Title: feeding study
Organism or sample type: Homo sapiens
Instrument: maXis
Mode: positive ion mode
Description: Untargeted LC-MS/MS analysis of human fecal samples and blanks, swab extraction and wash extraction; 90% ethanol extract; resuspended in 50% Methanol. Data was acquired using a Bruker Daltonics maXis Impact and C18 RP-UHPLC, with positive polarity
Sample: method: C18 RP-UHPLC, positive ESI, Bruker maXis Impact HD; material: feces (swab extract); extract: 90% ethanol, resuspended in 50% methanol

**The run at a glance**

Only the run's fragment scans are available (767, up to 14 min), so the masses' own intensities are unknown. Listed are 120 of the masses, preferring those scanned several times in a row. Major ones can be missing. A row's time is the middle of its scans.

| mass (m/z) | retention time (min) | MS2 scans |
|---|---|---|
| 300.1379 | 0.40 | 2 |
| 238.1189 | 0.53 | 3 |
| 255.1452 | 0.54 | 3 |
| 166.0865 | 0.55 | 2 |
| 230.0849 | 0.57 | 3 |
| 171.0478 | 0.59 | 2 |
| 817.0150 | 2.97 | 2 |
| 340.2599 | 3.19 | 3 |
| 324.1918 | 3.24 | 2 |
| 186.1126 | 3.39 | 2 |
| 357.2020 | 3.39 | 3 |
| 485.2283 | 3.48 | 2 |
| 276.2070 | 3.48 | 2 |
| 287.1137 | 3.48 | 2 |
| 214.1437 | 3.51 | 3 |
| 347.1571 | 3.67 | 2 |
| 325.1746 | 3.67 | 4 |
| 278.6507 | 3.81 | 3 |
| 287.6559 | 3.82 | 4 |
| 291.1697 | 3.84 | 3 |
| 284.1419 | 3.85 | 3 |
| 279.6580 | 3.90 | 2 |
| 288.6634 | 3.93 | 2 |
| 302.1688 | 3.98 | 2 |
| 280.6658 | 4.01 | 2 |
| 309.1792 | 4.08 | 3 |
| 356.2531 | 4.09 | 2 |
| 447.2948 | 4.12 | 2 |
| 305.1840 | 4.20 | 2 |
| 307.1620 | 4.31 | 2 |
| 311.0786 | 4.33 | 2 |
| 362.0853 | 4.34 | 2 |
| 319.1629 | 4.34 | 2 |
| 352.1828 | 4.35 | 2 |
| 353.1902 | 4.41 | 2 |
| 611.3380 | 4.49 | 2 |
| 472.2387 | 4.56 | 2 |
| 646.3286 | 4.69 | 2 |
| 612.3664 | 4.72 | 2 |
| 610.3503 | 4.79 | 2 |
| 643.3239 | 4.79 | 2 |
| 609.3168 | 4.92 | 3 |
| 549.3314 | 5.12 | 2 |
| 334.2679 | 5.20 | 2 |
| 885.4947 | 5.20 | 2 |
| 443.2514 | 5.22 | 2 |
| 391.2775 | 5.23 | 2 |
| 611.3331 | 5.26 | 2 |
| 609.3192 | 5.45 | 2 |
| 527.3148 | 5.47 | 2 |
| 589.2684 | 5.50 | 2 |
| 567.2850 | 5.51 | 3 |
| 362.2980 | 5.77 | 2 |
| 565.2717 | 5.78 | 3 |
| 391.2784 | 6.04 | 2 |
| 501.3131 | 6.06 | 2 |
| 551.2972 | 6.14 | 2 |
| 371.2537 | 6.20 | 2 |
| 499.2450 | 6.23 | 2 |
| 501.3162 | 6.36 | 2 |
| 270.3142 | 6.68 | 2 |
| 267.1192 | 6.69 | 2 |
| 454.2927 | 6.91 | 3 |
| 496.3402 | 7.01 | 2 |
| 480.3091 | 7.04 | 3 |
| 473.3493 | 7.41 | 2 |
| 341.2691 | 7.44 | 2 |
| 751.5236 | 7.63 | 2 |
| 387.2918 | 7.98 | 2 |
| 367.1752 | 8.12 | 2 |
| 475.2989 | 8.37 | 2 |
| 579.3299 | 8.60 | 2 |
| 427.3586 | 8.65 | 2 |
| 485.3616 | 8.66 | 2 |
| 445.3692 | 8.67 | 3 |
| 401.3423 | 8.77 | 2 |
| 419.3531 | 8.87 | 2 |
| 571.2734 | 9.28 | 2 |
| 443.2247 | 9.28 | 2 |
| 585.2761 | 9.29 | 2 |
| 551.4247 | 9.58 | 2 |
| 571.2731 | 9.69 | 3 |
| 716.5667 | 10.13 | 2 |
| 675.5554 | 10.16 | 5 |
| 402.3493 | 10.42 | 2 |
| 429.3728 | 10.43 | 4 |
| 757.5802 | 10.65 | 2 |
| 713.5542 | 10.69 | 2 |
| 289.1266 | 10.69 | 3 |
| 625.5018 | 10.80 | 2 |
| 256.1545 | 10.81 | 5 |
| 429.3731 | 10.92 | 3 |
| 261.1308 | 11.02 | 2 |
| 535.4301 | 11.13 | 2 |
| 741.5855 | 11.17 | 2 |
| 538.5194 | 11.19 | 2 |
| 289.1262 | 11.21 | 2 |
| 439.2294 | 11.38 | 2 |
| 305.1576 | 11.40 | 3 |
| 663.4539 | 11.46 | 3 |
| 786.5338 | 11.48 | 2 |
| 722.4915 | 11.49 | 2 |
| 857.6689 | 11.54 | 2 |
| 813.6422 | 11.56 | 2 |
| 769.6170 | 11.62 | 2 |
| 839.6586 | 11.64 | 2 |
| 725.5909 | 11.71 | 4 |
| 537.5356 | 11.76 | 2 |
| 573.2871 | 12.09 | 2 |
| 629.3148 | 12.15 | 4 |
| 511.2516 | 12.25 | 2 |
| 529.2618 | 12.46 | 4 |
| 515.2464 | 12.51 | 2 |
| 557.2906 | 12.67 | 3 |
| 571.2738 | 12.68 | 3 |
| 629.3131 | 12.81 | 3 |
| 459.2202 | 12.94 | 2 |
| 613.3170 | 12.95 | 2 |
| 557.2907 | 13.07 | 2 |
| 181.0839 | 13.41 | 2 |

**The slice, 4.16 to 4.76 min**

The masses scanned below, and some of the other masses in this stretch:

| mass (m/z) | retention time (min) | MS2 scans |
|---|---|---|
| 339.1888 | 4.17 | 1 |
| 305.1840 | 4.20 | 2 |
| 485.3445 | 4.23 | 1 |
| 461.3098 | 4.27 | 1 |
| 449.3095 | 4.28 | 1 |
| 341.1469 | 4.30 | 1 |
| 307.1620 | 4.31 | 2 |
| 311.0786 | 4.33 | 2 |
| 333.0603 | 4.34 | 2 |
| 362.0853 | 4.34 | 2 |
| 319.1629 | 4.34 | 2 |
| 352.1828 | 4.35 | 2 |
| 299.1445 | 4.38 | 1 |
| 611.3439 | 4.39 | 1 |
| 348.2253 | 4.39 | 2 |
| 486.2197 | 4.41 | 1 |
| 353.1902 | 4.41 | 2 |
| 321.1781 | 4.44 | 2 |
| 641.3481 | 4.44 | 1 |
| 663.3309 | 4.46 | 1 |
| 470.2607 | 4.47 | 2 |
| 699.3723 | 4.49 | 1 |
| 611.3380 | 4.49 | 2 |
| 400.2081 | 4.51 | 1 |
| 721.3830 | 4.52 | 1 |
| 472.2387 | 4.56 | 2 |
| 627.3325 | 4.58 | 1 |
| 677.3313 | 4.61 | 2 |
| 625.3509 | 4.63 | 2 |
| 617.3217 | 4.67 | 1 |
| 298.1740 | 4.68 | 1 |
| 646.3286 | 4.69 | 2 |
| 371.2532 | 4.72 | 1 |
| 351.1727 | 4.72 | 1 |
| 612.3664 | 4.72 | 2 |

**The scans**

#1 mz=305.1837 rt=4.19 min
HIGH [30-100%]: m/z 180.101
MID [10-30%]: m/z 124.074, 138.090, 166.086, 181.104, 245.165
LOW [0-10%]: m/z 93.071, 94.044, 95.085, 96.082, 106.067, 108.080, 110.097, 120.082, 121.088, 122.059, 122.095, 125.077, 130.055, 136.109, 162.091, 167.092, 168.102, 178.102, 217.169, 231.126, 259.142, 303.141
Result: The ion is C17H25N2O3+. Confidence 0.98.
Fragment ions:
- 95.085: C7H11+
- 108.080: C7H10N+
- 120.082: C8H10N+
- 124.074: C7H10NO+
- 138.090: C8H12NO+
- 162.091: C10H12NO+
- 166.086: C9H12NO2+
- 180.101: C10H14NO2+
- 245.165: C15H21N2O+ loss of C2H4O2

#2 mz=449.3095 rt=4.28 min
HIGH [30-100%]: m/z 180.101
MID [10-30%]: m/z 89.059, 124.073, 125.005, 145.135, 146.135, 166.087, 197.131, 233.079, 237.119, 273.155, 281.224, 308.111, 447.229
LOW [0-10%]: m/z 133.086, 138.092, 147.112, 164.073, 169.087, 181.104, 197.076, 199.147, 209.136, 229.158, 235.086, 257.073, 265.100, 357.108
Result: By mass alone: 147.112 C6H15N2O2+, 89.059 C4H9O2+.

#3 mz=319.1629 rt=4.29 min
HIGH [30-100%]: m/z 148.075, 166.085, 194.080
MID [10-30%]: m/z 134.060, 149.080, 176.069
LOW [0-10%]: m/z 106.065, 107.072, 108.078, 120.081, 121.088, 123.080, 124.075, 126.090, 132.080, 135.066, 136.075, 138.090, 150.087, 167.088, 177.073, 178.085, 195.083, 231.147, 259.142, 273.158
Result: Likely formula C17H22N2O4 ([M+H]+, ion C17H23N2O4+). Confidence 0.88.
Fragment ions:
- 106.065: C7H8N+
- 124.075: C7H10NO+
- 132.080: C9H10N+
- 134.060: C8H8NO+
- 135.066: C5H11O4+
- 136.075: C8H10NO+
- 148.075: C9H10NO+
- 166.085: C9H12NO2+
- 176.069: C10H10NO2+
- 194.080: C10H12NO3+

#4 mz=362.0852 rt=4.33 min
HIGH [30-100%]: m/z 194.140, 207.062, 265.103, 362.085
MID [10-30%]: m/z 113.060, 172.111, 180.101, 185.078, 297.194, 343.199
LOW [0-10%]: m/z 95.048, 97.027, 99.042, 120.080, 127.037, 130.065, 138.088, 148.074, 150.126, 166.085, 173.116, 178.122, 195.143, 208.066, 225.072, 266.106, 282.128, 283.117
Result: topiramate, CC1(C)OC2COC3(COS(N)(=O)=O)OC(C)(C)OC3C2O1 or a close isomer (C12H21NO8S, [M+Na]+). Confidence 0.94.
Fragment ions:
- 99.042: C3H8NaO2+
- 113.060: C6H9O2+
- 127.037: C4H8NaO3+
- 138.088: C6H13NNaO+
- 148.074: C7H11NNaO+
- 150.126: C8H17NNa+
- 185.078: C7H14NaO4+
- 194.140: C8H20NO4+
- 207.062: C9H12NaO4+
- 225.072: C9H14NaO5+
- 265.103: C12H18NaO5+ loss of H3NO3S
- 283.117: C12H20NaO6+ loss of HNO2S
- 362.085: C12H21NNaO8S+ (precursor)

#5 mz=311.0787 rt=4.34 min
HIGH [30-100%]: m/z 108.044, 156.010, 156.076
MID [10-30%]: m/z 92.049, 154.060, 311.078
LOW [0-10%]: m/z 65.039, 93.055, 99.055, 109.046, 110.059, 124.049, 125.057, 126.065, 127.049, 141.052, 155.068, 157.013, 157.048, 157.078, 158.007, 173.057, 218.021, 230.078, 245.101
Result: Likely Sulfadimethoxine, COc1cc(NS(=O)(=O)c2ccc(N)cc2)nc(OC)n1 (C12H14N4O4S, [M+H]+). Confidence 0.79. Likely class: Benzene and substituted derivatives.
Fragment ions:
- 92.049: C6H6N+ from *c1ccc(N)cc1
- 108.044: C6H6NO+
- 127.049: C5H7N2O2+
- 154.060: C6H8N3O2+ from *Nc1cc(OC)nc(OC)n1
- 156.076: C6H10N3O2+ from *Nc1cc(OC)nc(OC)n1
- 173.057: C6H9N2O4+
- 245.101: C12H13N4O2+ loss of H2O2S
Candidates for C12H14N4O4S [M+H]+, with the chance of each:
- Sulfadimethoxine, COc1cc(NS(=O)(=O)c2ccc(N)cc2)nc(OC)n1: 0.79
- sulphamoprine, COc1cc(OC)nc(NS(=O)(=O)c2ccc(N)cc2)n1: 0.09
- Sulfadoxine, COc1ncnc(NS(=O)(=O)c2ccc(N)cc2)c1OC: 0.05
- other: 0.07

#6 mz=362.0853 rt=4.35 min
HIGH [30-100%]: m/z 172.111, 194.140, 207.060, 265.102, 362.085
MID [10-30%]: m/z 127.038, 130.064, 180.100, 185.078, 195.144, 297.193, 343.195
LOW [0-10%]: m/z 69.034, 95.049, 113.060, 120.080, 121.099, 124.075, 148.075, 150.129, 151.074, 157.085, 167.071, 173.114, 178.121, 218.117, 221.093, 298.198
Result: The ion is C12H21NNaO8S+.

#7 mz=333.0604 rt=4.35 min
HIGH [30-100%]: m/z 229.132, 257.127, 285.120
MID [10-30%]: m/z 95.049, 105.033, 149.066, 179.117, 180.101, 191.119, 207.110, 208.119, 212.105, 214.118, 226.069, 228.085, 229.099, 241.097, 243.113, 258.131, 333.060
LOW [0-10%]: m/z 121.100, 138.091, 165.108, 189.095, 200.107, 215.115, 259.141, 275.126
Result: Appears at about the same time as scan 5, and the two masses fit one molecule, C12H14N4O4S, as [M+H]+ there and [M+Na]+ here. So this ion is probably C12H14N4NaO4S+.

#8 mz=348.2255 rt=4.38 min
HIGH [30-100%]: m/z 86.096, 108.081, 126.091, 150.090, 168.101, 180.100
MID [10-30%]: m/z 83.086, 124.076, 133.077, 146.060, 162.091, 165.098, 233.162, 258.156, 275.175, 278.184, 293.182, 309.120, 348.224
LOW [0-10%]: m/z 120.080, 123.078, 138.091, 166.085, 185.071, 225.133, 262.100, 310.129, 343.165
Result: By mass alone: 86.096 C5H12N+, 83.086 C6H11+.

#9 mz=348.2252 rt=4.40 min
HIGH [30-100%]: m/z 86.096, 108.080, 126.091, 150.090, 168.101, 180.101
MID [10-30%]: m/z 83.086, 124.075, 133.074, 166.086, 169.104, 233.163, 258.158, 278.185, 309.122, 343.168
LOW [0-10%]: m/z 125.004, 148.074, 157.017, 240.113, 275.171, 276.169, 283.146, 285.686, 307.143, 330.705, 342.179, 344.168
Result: By mass alone: 86.096 C5H12N+, 83.086 C6H11+.

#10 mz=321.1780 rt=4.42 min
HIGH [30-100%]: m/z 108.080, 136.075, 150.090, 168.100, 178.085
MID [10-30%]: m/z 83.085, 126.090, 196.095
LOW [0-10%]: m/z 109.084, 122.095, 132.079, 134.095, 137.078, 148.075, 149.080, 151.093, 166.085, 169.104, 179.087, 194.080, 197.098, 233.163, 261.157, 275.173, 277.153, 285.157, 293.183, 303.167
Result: Likely formula C17H24N2O4 ([M+H]+, ion C17H25N2O4+). Confidence 0.91.
Fragment ions:
- 83.085: C6H11+
- 108.080: C7H10N+
- 122.095: C8H12N+
- 126.090: C7H12NO+
- 134.095: C9H12N+
- 136.075: C8H10NO+
- 148.075: C9H10NO+

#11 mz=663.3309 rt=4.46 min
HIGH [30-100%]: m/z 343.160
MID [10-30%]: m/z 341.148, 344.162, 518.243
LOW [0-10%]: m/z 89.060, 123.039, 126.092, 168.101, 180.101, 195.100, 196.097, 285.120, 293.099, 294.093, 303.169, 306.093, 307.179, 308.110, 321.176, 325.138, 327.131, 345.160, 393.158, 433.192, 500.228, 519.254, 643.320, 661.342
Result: Appears at about the same time as scan 10, and the two masses fit one molecule, C17H24N2O4, as [M+H]+ there and [2M+Na]+ here. That would make the ion C34H48N4NaO8+.
Fragment ions:
- 196.097: C10H14NO3+

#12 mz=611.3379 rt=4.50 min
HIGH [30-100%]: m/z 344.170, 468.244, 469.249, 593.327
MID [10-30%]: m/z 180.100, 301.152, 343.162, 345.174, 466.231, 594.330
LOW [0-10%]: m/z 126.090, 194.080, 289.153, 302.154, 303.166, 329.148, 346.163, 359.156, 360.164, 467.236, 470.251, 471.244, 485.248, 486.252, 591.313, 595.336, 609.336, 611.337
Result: Likely formula C33H46N4O7 ([M+H]+, ion C33H47N4O7+). Confidence 0.97. Likely class: Tetrapyrroles and derivatives.
Fragment ions:
- 303.166: C12H23N4O5+
- 343.162: C14H23N4O6+
- 344.170: C16H26NO7+
- 359.156: C14H23N4O7+
- 466.231: C26H32N3O5+
- 468.244: C27H34NO6+
Candidates for C33H46N4O7 [M+H]+, with the chance of each:
- CCC1C(C=C2NC(Cc3[nH]c(CC4NC(=O)C(C(C)O)=C4C)c(C)c3CCC(=O)O)=C(CCC(=O)O)C2C)NC(=O)C1C: 0.06
- CC=C1C(O)NC(Cc2[nH]c(C=c3[nH]c(=C(O)C4NC(=O)C(C)C4CC)c(C)c3CCC(=O)O)c(CCC(=O)O)c2C)C1C: 0.06
- other: 0.88

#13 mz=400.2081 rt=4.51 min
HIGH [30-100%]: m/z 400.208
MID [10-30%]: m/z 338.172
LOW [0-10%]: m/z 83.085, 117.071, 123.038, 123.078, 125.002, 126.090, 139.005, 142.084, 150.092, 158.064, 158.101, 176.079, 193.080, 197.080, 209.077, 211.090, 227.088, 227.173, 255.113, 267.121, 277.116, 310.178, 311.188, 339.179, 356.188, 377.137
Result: By mass alone: 83.085 C6H11+.

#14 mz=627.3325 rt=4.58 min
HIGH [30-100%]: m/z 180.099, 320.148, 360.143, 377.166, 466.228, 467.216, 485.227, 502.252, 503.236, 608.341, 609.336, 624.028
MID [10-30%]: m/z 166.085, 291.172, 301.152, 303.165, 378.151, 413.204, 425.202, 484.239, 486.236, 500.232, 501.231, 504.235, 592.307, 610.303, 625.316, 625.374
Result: Losses from the precursor: NH3 to 610.303.

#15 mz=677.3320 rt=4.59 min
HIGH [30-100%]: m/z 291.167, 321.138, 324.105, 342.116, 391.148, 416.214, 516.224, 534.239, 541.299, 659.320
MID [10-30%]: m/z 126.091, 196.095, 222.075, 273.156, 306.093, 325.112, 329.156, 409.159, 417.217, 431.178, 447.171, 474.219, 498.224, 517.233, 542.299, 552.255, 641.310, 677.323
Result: Losses from the precursor: H2O to 659.320, 2 H2O to 641.310. Candidate ion formulas, none certain: C40H45N4O6+, score 0.09; C34H49N2O12+, score 0.08.

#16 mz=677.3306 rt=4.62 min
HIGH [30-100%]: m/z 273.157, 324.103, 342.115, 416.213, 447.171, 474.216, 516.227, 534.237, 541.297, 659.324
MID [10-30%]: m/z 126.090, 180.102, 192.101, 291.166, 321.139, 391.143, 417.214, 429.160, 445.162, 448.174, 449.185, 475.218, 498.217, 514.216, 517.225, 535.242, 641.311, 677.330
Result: Losses from the precursor: H2O to 659.324, 2 H2O to 641.311.

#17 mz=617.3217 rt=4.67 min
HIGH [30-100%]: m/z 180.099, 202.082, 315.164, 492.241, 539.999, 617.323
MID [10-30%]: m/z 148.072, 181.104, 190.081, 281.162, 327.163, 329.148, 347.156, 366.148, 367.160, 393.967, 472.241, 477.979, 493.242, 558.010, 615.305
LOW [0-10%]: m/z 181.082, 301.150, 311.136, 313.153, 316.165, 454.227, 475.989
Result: Ion formula probably C33H44N4NaO6+. The selected precursor is its M+2 isotope peak. Confidence 0.64.

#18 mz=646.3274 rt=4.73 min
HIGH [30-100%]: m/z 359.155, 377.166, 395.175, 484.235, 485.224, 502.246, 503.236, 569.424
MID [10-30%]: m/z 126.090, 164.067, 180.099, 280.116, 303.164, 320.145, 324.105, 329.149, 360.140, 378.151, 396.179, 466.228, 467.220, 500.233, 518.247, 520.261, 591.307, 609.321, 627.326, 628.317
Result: Losses from the precursor: H2O to 628.317. Candidate ion formulas, none certain: C34H48NO11+, score 0.32; C40H44N3O5+, score 0.15.

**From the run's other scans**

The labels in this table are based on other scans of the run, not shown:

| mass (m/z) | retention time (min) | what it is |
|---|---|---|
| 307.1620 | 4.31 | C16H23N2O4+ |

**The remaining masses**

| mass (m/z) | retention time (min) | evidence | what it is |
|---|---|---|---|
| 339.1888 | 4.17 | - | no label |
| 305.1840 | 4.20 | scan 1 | C17H25N2O3+ |
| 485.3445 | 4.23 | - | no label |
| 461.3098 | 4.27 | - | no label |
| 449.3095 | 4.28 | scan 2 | no label |
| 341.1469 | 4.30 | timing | probably [M+Na]+ of the molecule that gives 319.1629 (C17H22N2O4) |
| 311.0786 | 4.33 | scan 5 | likely Sulfadimethoxine, C12H14N4O4S [M+H]+, often an added standard |
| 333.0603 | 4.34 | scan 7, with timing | probably [M+Na]+ of the molecule that gives 311.0786 (likely Sulfadimethoxine), often an added standard |
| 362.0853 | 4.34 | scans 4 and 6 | topiramate or an isomer, C12H21NO8S [M+Na]+ |
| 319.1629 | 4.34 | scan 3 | probably C17H22N2O4 [M+H]+ |
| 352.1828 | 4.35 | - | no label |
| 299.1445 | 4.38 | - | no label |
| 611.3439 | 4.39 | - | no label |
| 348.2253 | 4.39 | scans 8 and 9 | no label |
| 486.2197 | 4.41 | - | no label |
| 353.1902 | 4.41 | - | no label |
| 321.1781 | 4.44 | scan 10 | probably C17H24N2O4 [M+H]+ |
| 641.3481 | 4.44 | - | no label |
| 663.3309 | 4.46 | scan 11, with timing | probably [2M+Na]+ of the molecule that gives 321.1781 (C17H24N2O4) |
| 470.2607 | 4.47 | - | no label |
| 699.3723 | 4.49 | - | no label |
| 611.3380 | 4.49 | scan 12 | probably C33H46N4O7 [M+H]+ |
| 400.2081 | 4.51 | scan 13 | no label |
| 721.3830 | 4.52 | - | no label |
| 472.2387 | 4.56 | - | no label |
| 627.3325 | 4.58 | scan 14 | no label |
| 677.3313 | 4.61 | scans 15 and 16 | no label |
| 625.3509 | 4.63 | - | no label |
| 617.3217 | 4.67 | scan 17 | perhaps an isotope peak of C33H44N4NaO6+ |
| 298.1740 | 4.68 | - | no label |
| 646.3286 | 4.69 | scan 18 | no label |
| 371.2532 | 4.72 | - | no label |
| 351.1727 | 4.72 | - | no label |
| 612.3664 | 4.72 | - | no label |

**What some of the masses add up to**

- At 4.33 min, 2 masses probably come from one molecule, likely Sulfadimethoxine (C12H14N4O4S), often an added standard: 311.0786 [M+H]+ and 333.0603 [M+Na]+.
- At 4.34 min, 2 masses probably come from one molecule, C17H22N2O4: 319.1629 [M+H]+ and 341.1469 [M+Na]+.
- At 4.44 min, 2 masses probably come from one molecule, C17H24N2O4: 321.1781 [M+H]+ and 663.3309 [2M+Na]+.